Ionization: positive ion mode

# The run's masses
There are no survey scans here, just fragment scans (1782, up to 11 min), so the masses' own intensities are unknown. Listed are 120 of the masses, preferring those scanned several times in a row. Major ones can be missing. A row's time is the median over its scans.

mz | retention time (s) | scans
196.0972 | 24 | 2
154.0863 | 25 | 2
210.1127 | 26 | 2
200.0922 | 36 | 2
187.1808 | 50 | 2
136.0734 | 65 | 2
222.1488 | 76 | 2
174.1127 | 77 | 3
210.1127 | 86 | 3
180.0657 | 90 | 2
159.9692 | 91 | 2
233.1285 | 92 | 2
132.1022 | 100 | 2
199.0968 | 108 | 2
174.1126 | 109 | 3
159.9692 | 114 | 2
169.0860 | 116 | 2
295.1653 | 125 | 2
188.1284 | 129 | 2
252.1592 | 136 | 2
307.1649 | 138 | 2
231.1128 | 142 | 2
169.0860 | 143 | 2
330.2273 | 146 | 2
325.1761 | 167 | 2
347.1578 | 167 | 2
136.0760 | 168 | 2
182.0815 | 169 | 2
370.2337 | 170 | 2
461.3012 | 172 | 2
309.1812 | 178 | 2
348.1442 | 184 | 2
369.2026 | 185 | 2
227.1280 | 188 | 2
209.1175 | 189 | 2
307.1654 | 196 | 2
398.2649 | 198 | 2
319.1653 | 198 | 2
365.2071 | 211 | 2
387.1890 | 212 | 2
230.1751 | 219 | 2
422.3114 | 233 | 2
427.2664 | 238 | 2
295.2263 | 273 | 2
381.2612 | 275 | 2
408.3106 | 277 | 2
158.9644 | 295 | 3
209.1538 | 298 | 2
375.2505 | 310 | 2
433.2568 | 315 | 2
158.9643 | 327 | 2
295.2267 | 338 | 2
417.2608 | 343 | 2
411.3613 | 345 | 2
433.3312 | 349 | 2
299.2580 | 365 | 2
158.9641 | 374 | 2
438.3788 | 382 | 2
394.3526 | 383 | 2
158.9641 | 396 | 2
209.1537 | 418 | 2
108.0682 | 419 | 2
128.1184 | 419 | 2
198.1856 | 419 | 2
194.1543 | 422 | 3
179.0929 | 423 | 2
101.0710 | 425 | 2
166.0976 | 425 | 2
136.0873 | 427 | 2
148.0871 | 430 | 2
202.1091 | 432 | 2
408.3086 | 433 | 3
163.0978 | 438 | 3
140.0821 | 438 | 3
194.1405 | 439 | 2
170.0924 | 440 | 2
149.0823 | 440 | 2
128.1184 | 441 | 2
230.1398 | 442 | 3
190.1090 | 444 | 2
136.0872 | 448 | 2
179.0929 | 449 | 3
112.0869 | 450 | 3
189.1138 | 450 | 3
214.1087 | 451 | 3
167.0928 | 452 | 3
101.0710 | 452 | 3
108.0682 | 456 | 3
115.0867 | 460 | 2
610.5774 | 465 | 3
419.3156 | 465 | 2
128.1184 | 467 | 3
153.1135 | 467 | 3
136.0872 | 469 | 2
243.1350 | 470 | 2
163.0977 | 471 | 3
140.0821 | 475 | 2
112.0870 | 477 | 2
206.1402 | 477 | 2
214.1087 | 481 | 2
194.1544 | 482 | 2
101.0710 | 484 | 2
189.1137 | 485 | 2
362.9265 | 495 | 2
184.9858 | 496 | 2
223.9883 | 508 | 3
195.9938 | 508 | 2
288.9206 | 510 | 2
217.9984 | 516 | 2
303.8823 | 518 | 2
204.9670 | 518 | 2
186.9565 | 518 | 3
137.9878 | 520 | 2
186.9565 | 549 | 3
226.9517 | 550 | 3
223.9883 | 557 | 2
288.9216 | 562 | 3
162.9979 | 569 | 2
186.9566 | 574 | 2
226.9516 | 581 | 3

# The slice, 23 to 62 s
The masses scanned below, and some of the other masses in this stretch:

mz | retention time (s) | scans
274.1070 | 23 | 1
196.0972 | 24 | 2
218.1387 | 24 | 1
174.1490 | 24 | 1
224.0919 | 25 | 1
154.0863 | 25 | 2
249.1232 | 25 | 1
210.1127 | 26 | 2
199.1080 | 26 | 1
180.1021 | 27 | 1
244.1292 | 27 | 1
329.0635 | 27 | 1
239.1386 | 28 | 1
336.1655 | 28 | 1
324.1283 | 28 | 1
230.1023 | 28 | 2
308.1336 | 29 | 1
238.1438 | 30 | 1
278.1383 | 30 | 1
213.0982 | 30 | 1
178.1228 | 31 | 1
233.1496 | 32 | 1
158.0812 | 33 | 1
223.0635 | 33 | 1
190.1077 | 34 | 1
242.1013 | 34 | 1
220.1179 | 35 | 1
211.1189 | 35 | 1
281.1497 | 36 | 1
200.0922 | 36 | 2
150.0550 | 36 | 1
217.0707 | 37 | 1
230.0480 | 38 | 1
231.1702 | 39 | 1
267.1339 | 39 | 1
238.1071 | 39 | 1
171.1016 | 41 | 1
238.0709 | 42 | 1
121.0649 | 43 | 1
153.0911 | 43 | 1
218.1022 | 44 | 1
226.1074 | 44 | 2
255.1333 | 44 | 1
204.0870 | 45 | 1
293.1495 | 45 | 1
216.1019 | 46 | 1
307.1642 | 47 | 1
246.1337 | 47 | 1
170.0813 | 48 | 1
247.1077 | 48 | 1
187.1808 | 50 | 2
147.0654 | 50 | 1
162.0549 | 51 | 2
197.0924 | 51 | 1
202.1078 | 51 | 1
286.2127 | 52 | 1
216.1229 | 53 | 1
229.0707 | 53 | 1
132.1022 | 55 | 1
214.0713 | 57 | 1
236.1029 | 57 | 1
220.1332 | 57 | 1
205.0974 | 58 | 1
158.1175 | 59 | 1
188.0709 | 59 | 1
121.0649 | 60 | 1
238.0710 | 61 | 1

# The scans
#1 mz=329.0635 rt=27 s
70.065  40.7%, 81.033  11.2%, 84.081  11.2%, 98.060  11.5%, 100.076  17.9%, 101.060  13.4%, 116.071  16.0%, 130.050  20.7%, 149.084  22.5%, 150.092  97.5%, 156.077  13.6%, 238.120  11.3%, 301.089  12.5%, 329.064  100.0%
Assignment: By mass alone: 156.077 C6H10N3O2+, 150.092 C9H12NO+, 130.050 C5H8NO3+, 116.071 C5H10NO2+, 101.060 C5H9O2+, 100.076 C5H10NO+, 98.060 C5H8NO+, 84.081 C5H10N+, 81.033 C5H5O+, 70.065 C4H8N+. Commonly read as 70.065 (proline immonium), though other structures fit.

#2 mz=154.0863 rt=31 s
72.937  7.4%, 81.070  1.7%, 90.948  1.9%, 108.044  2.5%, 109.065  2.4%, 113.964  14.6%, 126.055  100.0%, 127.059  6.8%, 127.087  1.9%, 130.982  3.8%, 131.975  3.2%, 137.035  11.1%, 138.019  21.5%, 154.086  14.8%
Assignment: Ion formula C8H12NO2+; adduct and structure open.
Fragment ions: 154.086 C8H12NO2+ (precursor) | 126.055 C6H8NO2+ (C2H4 lost)

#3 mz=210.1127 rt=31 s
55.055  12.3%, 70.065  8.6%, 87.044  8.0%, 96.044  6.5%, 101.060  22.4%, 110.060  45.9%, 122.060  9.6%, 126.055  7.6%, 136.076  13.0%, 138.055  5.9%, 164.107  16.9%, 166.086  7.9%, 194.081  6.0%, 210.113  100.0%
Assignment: Likely formula C11H15NO3 ([M+H]+, ion C11H16NO3+).
Fragment ions: 210.113 C11H16NO3+ (precursor) | 194.081 C10H12NO3+ (CH4 lost) | 166.086 C9H12NO2+ (C2H4O lost) | 164.107 C10H14NO+ (CH2O2 lost) | 138.055 C7H8NO2+ (C4H8O lost) | 136.076 C8H10NO+ (C3H6O2 lost) | 126.055 C6H8NO2+ (C5H8O lost) | 122.060 C7H8NO+ (C4H8O2 lost) | 110.060 C6H8NO+ | 101.060 C5H9O2+ | 96.044 C5H6NO+ | 87.044 C4H7O2+ | 70.065 C4H8N+ | 55.055 C4H7+

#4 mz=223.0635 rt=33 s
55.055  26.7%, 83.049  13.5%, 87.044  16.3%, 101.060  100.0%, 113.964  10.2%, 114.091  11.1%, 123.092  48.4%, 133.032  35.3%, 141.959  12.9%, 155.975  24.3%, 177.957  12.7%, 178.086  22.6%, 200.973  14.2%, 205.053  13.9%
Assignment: Neutral losses: H2O to 205.053. By mass alone: 123.092 C7H11N2+, 101.060 C5H9O2+, 87.044 C4H7O2+, 83.049 C5H7O+, 55.055 C4H7+.

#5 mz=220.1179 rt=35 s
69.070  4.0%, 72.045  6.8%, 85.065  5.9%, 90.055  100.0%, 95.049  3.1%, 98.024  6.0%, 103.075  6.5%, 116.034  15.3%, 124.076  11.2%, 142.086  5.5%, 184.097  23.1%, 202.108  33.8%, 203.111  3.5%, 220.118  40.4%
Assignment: [M+H]+ of pantothenic acid (C9H17NO5); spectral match. CC(C)(CO)C(O)C(=O)NCCC(=O)O Stereochemistry is not determined. Compound class: Organooxygen compounds.
Fragment ions: 220.118 C9H18NO5+ (precursor) | 202.108 C9H16NO4+ (H2O lost) | 184.097 C9H14NO3+ (2 H2O lost) | 142.086 C7H12NO2+ (C2H6O3 lost) | 124.076 C7H10NO+ | 116.034 C4H6NO3+ (piece *C(=O)NCCC(=O)O) | 103.075 C5H11O2+ (piece *C(O)C(C)(C)CO) | 98.024 C4H4NO2+ | 95.049 C6H7O+ | 90.055 C3H8NO2+ | 85.065 C5H9O+ | 72.045 C3H6NO+ | 69.070 C5H9+

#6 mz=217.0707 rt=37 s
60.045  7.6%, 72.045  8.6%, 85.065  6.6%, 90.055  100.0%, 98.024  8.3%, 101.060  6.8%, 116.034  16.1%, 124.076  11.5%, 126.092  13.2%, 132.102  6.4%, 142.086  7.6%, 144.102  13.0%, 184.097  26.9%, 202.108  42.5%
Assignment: Tentative composition C9H13O6+. This ion alone may not settle the call. Some main peaks are unassigned, so the spectrum may be mixed.

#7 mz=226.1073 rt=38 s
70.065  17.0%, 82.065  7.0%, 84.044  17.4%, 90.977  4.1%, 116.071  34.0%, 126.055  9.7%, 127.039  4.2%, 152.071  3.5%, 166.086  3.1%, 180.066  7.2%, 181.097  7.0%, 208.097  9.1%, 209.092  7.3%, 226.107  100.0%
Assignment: Ion formula C11H16NO4+; adduct and structure open.
Fragment ions: 226.107 C11H16NO4+ (precursor) | 208.097 C11H14NO3+ (H2O lost) | 180.066 C9H10NO3+ (C2H6O lost) | 166.086 C9H12NO2+ (C2H4O2 lost) | 152.071 C8H10NO2+ (C3H6O2 lost) | 127.039 C6H7O3+ (C5H9NO lost) | 126.055 C6H8NO2+ | 116.071 C5H10NO2+ | 84.044 C4H6NO+ | 82.065 C5H8N+ | 70.065 C4H8N+

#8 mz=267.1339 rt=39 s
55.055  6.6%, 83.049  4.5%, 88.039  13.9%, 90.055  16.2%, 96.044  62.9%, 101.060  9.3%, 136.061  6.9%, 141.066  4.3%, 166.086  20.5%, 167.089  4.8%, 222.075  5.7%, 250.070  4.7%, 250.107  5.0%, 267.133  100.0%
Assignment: Ion formula C13H19N2O4+; adduct and structure open.
Chance of each structure for C13H18N2O4 [M+H]+: 2-(4-aminobutanoylamino)-3-(4-hydroxyphenyl)propanoic acid, NCCCC(=O)NC(Cc1ccc(O)cc1)C(=O)O 0.10 | not listed 0.90
Fragment ions: 267.133 C13H19N2O4+ (precursor) | 250.107 C13H16NO4+ (NH3 lost) | 222.075 C11H12NO4+ (C2H7N lost) | 166.086 C9H12NO2+ | 141.066 C6H9N2O2+ | 136.061 C4H10NO4+ | 101.060 C5H9O2+ | 96.044 C5H6NO+ | 90.055 C3H8NO2+ | 88.039 C3H6NO2+ | 83.049 C5H7O+ | 55.055 C4H7+

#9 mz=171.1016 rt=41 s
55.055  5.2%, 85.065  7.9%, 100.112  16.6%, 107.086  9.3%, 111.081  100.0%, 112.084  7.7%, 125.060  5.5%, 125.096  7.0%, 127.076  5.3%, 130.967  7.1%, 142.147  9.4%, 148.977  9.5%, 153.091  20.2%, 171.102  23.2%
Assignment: Likely formula C9H14O3 ([M+H]+, ion C9H15O3+).
Fragment ions: 171.102 C9H15O3+ (precursor) | 153.091 C9H13O2+ (H2O lost) | 127.076 C7H11O2+ (C2H4O lost) | 125.096 C8H13O+ (CH2O2 lost) | 125.060 C7H9O2+ (C2H6O lost) | 111.081 C7H11O+ (C2H4O2 lost) | 107.086 C8H11+ (CH2O2 + H2O lost) | 85.065 C5H9O+ (C4H6O2 lost) | 55.055 C4H7+

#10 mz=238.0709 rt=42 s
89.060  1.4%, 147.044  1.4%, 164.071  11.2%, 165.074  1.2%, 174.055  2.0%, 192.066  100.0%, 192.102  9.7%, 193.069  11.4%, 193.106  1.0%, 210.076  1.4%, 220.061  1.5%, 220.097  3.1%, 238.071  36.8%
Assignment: Likely formula C11H11NO5 ([M+H]+, ion C11H12NO5+).
Fragment ions: 238.071 C11H12NO5+ (precursor) | 192.066 C10H10NO3+ (CH2O2 lost) | 164.071 C9H10NO2+ (C2H2O3 lost)

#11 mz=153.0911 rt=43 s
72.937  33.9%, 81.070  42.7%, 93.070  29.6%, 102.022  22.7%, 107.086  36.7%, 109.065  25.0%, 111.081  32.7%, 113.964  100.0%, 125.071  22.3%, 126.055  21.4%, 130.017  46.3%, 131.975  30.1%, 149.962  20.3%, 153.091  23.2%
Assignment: Comes out with scan 9, and together they fit one molecule, C9H14O3, as [M+H]+ there and [M+H-H2O]+ here. Going by this scan only: Neutral losses: C2H2O to 111.081, CH2O2 to 107.086, C2H4O2 to 93.070. By mass alone: 125.071 C6H9N2O+, 111.081 C7H11O+, 109.065 C7H9O+, 107.086 C8H11+, 93.070 C7H9+, 81.070 C6H9+.

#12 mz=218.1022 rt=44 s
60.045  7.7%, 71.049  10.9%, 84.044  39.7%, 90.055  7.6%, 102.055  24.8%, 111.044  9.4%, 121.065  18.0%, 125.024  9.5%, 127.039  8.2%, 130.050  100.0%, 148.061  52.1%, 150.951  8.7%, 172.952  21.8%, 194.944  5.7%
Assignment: Likely formula C9H15NO5 ([M+H]+, ion C9H16NO5+). Likely class: Carboxylic acids and derivatives.
Chance of each structure for C9H15NO5 [M+H]+: 2-(butanoylamino)pentanedioic acid, CCCC(=O)NC(CCC(=O)O)C(=O)O 0.40 | not listed 0.60
Fragment ions: 148.061 C5H10NO4+ (C4H6O lost) | 130.050 C5H8NO3+ (C4H8O2 lost) | 127.039 C6H7O3+ (C3H9NO2 lost) | 125.024 C6H5O3+ | 121.065 C8H9O+ | 111.044 C6H7O2+ | 102.055 C4H8NO2+ | 90.055 C3H8NO2+ | 84.044 C4H6NO+ | 71.049 C4H7O+ | 60.045 C2H6NO+

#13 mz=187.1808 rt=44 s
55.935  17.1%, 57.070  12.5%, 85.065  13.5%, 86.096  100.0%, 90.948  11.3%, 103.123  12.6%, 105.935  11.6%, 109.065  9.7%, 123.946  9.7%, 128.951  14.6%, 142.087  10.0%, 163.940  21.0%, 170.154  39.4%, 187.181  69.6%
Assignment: Likely formula C10H22N2O ([M+H]+, ion C10H23N2O+). Likely class: Carboximidic acids and derivatives.
Fragment ions: 187.181 C10H23N2O+ (precursor) | 170.154 C10H20NO+ (NH3 lost) | 103.123 C5H15N2+ (C5H8O lost) | 86.096 C5H12N+ | 85.065 C5H9O+ | 57.070 C4H9+

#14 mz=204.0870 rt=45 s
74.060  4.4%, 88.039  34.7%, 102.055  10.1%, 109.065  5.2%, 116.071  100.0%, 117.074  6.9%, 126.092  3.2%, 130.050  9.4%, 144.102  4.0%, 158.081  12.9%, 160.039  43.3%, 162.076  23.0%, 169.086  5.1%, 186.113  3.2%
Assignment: Likely formula C8H13NO5 ([M+H]+, ion C8H14NO5+). Likely class: Carboxylic acids and derivatives.
Fragment ions: 162.076 C6H12NO4+ (C2H2O lost) | 158.081 C7H12NO3+ (CH2O2 lost) | 130.050 C5H8NO3+ (C3H6O2 lost) | 116.071 C5H10NO2+ (C3H4O3 lost) | 109.065 C7H9O+ (CH5NO4 lost) | 102.055 C4H8NO2+ | 88.039 C3H6NO2+ | 74.060 C3H8NO+

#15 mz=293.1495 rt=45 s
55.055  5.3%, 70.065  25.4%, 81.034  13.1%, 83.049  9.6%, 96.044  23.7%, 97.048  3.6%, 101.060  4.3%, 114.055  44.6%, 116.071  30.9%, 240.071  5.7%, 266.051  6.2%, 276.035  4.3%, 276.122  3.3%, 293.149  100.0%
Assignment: Tentative composition C15H21N2O4+. This ion alone may not settle the call.
Fragment ions: 293.149 C15H21N2O4+ (precursor) | 116.071 C5H10NO2+ | 114.055 C5H8NO2+ | 101.060 C5H9O2+ | 96.044 C5H6NO+ | 83.049 C5H7O+ | 81.034 C5H5O+ | 70.065 C4H8N+ | 55.055 C4H7+

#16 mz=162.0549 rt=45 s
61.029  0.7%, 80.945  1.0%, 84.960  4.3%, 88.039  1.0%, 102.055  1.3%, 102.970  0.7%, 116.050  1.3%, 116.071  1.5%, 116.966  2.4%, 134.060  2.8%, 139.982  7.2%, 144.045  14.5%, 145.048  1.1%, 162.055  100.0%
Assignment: Likely formula C9H7NO2 ([M+H]+, ion C9H8NO2+).
Fragment ions: 162.055 C9H8NO2+ (precursor) | 144.045 C9H6NO+ (H2O lost) | 134.060 C8H8NO+ (CO lost) | 116.050 C8H6N+ (CH2O2 lost)

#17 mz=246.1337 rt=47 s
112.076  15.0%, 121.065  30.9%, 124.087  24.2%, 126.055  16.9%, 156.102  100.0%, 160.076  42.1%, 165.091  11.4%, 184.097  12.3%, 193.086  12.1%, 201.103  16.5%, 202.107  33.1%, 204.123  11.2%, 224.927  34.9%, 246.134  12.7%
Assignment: Tentative composition C11H20NO5+.
Fragment ions: 246.134 C11H20NO5+ (precursor) | 204.123 C9H18NO4+ (C2H2O lost) | 202.107 C9H16NO4+ (C2H4O lost) | 193.086 C11H13O3+ (2 H2O + NH3 lost) | 184.097 C9H14NO3+ (C2H6O2 lost) | 165.091 C10H13O2+ | 160.076 C10H10NO+ | 156.102 C8H14NO2+ (C3H6O3 lost) | 126.055 C6H8NO2+ | 121.065 C8H9O+ | 112.076 C6H10NO+

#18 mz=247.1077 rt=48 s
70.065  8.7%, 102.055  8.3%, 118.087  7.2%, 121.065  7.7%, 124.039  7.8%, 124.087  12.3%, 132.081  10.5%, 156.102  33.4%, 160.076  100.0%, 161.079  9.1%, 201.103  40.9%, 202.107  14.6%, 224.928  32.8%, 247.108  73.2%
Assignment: Likely formula C13H14N2O3 ([M+H]+, ion C13H15N2O3+).
Chance of each structure for C13H14N2O3 [M+H]+: CC(=O)C(=O)NCCc1c[nH]c2ccc(O)cc12 (in silico) 0.08 | N-Acetyltryptophan, CC(=O)NC(Cc1c[nH]c2ccccc12)C(=O)O 0.06 | 2-[2-(5-hydroxy-1H-indol-3-yl)ethylimino]propanoic acid, CC(=NCCc1c[nH]c2ccc(O)cc12)C(=O)O 0.04 | not listed 0.82
Fragment ions: 247.108 C13H15N2O3+ (precursor) | 201.103 C12H13N2O+ (CH2O2 lost) | 160.076 C10H10NO+ (C3H5NO2 lost) | 132.081 C9H10N+ | 124.039 C6H6NO2+ | 121.065 C8H9O+ | 102.055 C4H8NO2+ | 70.065 C4H8N+

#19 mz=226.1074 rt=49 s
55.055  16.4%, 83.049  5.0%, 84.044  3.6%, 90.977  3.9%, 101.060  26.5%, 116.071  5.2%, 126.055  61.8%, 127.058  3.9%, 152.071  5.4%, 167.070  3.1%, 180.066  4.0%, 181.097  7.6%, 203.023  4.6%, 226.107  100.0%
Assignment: Likely formula C11H15NO4 ([M+H]+, ion C11H16NO4+).
Chance of each structure for C11H15NO4 [M+H]+: 5-(3-hydroxy-2-methyl-4-oxo-1-pyridinyl)pentanoic acid, Cc1c(O)c(=O)ccn1CCCCC(=O)O 0.25 | Cc1cc(O)cc(=O)n1CCCCC(=O)O (in silico) 0.04 | not listed 0.71
Fragment ions: 226.107 C11H16NO4+ (precursor) | 180.066 C9H10NO3+ (C2H6O lost) | 167.070 C9H11O3+ (C2H5NO lost) | 152.071 C8H10NO2+ (C3H6O2 lost) | 126.055 C6H8NO2+ | 116.071 C5H10NO2+ | 101.060 C5H9O2+ | 84.044 C4H6NO+ | 83.049 C5H7O+ | 55.055 C4H7+

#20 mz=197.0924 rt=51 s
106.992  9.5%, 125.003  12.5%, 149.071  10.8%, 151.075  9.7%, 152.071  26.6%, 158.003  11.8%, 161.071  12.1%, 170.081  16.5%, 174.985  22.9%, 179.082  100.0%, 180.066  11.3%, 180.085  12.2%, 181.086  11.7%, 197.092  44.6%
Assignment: Ion formula C9H13N2O3+; adduct and structure open.
Fragment ions: 197.092 C9H13N2O3+ (precursor) | 180.066 C9H10NO3+ (NH3 lost) | 179.082 C9H11N2O2+ (H2O lost) | 170.081 C8H12NO3+ (HCN lost) | 161.071 C9H9N2O+ (2 H2O lost) | 152.071 C8H10NO2+ (CH3NO lost) | 149.071 C8H9N2O+ (CH4O2 lost)

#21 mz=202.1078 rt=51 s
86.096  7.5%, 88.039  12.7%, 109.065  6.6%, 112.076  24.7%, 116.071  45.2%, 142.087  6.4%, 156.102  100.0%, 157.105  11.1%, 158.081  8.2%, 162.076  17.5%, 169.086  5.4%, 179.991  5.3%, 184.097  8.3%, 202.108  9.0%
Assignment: Ion formula C9H16NO4+; adduct and structure open. Likely class: Carboxylic acids and derivatives.
Fragment ions: 202.108 C9H16NO4+ (precursor) | 184.097 C9H14NO3+ (H2O lost) | 162.076 C6H12NO4+ (C3H4 lost) | 158.081 C7H12NO3+ (C2H4O lost) | 156.102 C8H14NO2+ (CH2O2 lost) | 142.087 C7H12NO2+ (C2H4O2 lost) | 116.071 C5H10NO2+ (C4H6O2 lost) | 112.076 C6H10NO+ (C3H6O3 lost) | 109.065 C7H9O+ (C2H7NO3 lost) | 88.039 C3H6NO2+ | 86.096 C5H12N+

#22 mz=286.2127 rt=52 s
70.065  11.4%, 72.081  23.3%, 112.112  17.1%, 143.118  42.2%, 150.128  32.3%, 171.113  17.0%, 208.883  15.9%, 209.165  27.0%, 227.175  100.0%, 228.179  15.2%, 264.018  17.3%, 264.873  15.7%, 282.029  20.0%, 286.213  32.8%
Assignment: By mass alone: 171.113 C8H15N2O2+, 150.128 C10H16N+, 143.118 C7H15N2O+, 112.112 C7H14N+, 72.081 C4H10N+, 70.065 C4H8N+. Tentative formulas, best first: C14H28N3O3+ 0.29.

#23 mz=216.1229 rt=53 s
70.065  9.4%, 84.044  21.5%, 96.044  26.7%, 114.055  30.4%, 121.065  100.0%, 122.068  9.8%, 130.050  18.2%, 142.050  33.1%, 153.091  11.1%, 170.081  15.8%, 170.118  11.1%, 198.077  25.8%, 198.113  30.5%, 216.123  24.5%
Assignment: Likely formula C10H17NO4 ([M+H]+, ion C10H18NO4+).
Chance of each structure for C10H17NO4 [M+H]+: CC(C)(O)CCN1C(=O)CCC1C(=O)O 0.42 | not listed 0.58
Fragment ions: 216.123 C10H18NO4+ (precursor) | 198.113 C10H16NO3+ (H2O lost) | 170.118 C9H16NO2+ (CH2O2 lost) | 170.081 C8H12NO3+ (C2H6O lost) | 153.091 C9H13O2+ (CH5NO2 lost) | 142.050 C6H8NO3+ (C4H10O lost) | 130.050 C5H8NO3+ (C5H10O lost) | 121.065 C8H9O+ | 114.055 C5H8NO2+ | 96.044 C5H6NO+ | 84.044 C4H6NO+ | 70.065 C4H8N+

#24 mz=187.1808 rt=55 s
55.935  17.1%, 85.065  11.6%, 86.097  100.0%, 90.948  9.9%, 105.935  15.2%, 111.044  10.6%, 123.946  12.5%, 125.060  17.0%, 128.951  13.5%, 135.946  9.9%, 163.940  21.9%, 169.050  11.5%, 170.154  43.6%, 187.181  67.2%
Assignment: Likely formula C10H22N2O ([M+H]+, ion C10H23N2O+). Likely class: Carboximidic acids and derivatives.
Fragment ions: 187.181 C10H23N2O+ (precursor) | 170.154 C10H20NO+ (NH3 lost) | 86.097 C5H12N+ | 85.065 C5H9O+

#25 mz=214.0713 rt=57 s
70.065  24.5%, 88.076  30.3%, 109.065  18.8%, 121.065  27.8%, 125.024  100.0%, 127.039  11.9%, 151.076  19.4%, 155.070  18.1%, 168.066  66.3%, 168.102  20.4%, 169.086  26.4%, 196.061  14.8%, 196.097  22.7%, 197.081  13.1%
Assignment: Likely formula C9H11NO5 ([M+H]+, ion C9H12NO5+).
Fragment ions: 196.061 C9H10NO4+ (H2O lost) | 168.066 C8H10NO3+ (CH2O2 lost) | 155.070 C8H11O3+ (CHNO2 lost) | 127.039 C6H7O3+ (C3H5NO2 lost) | 125.024 C6H5O3+ (C3H7NO2 lost) | 121.065 C8H9O+ (CH3NO4 lost) | 109.065 C7H9O+ | 70.065 C4H8N+

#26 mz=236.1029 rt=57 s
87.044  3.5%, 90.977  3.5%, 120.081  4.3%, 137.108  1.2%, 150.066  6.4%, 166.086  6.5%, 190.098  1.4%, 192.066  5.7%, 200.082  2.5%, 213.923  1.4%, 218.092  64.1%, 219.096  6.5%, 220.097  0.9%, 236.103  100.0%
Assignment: Likely formula C11H13N3O3 ([M+H]+, ion C11H14N3O3+). Likely class: Carboxylic acids and derivatives.
Chance of each structure for C11H13N3O3 [M+H]+: 4-[(2-oxo-1,3-dihydrobenzimidazol-5-yl)amino]butanoic acid, O=C(O)CCCNc1ccc2[nH]c(=O)[nH]c2c1 0.49 | not listed 0.51
Fragment ions: 236.103 C11H14N3O3+ (precursor) | 218.092 C11H12N3O2+ (H2O lost) | 192.066 C10H10NO3+ (CH4N2 lost) | 166.086 C9H12NO2+ (C2H2N2O lost) | 150.066 C7H8N3O+ (C4H6O2 lost) | 120.081 C8H10N+ | 87.044 C4H7O2+

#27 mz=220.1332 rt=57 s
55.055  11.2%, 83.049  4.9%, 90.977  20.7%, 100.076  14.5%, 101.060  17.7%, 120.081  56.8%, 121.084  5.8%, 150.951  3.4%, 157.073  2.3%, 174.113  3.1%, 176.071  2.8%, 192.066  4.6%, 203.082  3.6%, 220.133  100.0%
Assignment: Ion formula C13H18NO2+; adduct and structure open.
Fragment ions: 220.133 C13H18NO2+ (precursor) | 176.071 C10H10NO2+ (C3H8 lost) | 120.081 C8H10N+ | 101.060 C5H9O2+ | 100.076 C5H10NO+ | 83.049 C5H7O+ | 55.055 C4H7+

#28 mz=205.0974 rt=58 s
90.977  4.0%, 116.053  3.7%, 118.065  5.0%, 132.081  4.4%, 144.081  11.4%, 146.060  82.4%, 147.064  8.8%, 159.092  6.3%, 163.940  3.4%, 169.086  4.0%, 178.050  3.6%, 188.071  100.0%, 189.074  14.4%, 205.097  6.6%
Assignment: [M+H]+ of Tryptophan (C11H12N2O2); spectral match. NC(Cc1c[nH]c2ccccc12)C(=O)O Ambiguous: O=C(O)CNCc1c[nH]c2ccccc12 fits too. (Organoheterocyclic compounds > Indoles and derivatives).
Fragment ions: 205.097 C11H13N2O2+ (precursor) | 188.071 C11H10NO2+ (NH3 lost) | 159.092 C10H11N2+ (CH2O2 lost) | 146.060 C9H8NO+ (C2H5NO lost) | 144.081 C10H10N+ (CH3NO2 lost) | 132.081 C9H10N+ (C2H3NO2 lost) | 118.065 C8H8N+ (C3H5NO2 lost)

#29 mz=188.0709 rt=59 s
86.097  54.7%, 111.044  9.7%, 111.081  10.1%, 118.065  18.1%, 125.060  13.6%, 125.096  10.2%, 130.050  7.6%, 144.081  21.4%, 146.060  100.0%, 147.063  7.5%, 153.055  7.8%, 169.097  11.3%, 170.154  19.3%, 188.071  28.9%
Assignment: Elutes with scan 28, and together they fit one molecule, C11H12N2O2, as [M+H]+ there and [M+H-NH3]+ here. So this ion is probably C11H10NO2+.
Fragment ions: 188.071 C11H10NO2+ (precursor) | 146.060 C9H8NO+ (C2H2O lost) | 144.081 C10H10N+ (CO2 lost) | 118.065 C8H8N+ (C3H2O2 lost) | 111.044 C6H7O2+ (C5H3N lost)

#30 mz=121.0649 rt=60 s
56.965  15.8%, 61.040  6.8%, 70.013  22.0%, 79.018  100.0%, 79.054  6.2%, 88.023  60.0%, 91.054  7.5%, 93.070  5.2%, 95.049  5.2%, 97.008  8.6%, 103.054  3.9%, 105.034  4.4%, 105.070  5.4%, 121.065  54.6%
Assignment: Ion formula C8H9O+; adduct and structure open.
Fragment ions: 121.065 C8H9O+ (precursor) | 105.034 C7H5O+ (CH4 lost) | 95.049 C6H7O+ (C2H2 lost) | 93.070 C7H9+ (CO lost) | 91.054 C7H7+ (CH2O lost) | 79.054 C6H7+ (C2H2O lost) | 79.018 C5H3O+ (C3H6 lost)

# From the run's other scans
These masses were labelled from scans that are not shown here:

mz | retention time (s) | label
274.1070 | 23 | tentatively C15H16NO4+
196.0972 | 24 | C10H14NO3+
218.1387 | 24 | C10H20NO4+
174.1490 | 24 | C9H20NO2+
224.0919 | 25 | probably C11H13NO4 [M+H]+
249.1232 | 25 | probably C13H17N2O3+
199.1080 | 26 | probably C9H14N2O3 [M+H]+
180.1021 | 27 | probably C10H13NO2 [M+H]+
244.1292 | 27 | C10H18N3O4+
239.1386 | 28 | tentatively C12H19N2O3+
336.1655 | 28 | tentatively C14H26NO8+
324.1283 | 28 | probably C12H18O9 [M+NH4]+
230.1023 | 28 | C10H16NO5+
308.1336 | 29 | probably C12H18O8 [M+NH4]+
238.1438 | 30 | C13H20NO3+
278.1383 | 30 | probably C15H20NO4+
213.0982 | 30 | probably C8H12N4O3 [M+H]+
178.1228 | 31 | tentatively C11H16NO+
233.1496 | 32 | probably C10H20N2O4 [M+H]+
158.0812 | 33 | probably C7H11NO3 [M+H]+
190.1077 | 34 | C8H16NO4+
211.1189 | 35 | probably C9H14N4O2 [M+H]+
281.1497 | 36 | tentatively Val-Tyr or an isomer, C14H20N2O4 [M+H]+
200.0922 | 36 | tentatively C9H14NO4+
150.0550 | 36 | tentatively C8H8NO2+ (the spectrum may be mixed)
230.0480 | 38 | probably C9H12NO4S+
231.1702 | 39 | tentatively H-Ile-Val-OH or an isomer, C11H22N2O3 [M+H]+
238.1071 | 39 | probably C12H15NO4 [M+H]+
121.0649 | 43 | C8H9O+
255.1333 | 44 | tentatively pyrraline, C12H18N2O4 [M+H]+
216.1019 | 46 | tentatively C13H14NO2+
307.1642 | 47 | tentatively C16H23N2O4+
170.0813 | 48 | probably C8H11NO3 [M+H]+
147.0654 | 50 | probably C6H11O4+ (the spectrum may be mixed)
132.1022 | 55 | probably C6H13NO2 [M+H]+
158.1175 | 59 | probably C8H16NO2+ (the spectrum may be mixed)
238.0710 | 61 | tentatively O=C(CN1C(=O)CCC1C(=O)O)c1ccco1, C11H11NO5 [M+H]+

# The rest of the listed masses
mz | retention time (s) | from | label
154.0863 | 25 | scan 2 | C8H12NO2+
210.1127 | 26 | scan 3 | probably C11H15NO3 [M+H]+
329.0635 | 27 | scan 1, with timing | probably [M+K]+ of the molecule that gives 308.1336 (C12H18O8)
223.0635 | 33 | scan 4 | unassigned
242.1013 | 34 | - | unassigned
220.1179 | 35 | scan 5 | putatively pantothenic acid, C9H17NO5 [M+H]+
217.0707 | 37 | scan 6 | tentatively C9H13O6+ (the spectrum may be mixed)
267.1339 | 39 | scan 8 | C13H19N2O4+
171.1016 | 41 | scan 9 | probably C9H14O3 [M+H]+
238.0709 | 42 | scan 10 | probably C11H11NO5 [M+H]+
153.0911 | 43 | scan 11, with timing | probably [M+H-H2O]+ of the molecule that gives 171.1016 (C9H14O3)
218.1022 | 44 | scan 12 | probably C9H15NO5 [M+H]+
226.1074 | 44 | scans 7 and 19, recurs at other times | probably C11H15NO4 [M+H]+ (perhaps background, or a peak's tail)
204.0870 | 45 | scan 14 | probably C8H13NO5 [M+H]+
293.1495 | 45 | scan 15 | tentatively C15H21N2O4+
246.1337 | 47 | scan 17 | tentatively C11H20NO5+
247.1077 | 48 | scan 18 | probably C13H14N2O3 [M+H]+
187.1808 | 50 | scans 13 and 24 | probably C10H22N2O [M+H]+
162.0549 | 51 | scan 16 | probably C9H7NO2 [M+H]+
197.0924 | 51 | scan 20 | C9H13N2O3+
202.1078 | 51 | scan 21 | C9H16NO4+
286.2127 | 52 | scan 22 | unassigned
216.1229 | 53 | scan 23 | probably C10H17NO4 [M+H]+
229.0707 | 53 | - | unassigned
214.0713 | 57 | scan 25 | probably C9H11NO5 [M+H]+
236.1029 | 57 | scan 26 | probably C11H13N3O3 [M+H]+
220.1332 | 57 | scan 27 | C13H18NO2+
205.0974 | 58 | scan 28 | putatively Tryptophan or an isomer, C11H12N2O2 [M+H]+
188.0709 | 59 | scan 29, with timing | probably [M+H-NH3]+ of the molecule that gives 205.0974 (putatively Tryptophan or an isomer)
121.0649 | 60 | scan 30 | C8H9O+

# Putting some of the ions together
- At 29 s, 2 masses probably come from one molecule, C12H18O8: 308.1336 [M+NH4]+ and 329.0635 [M+K]+.
- At 41 s, 2 masses probably come from one molecule, C9H14O3: 171.1016 [M+H]+ and 153.0911 [M+H-H2O]+.
- At 58 s, 2 masses probably come from one molecule, putatively Tryptophan or an isomer (C11H12N2O2): 205.0974 [M+H]+ and 188.0709 [M+H-NH3]+.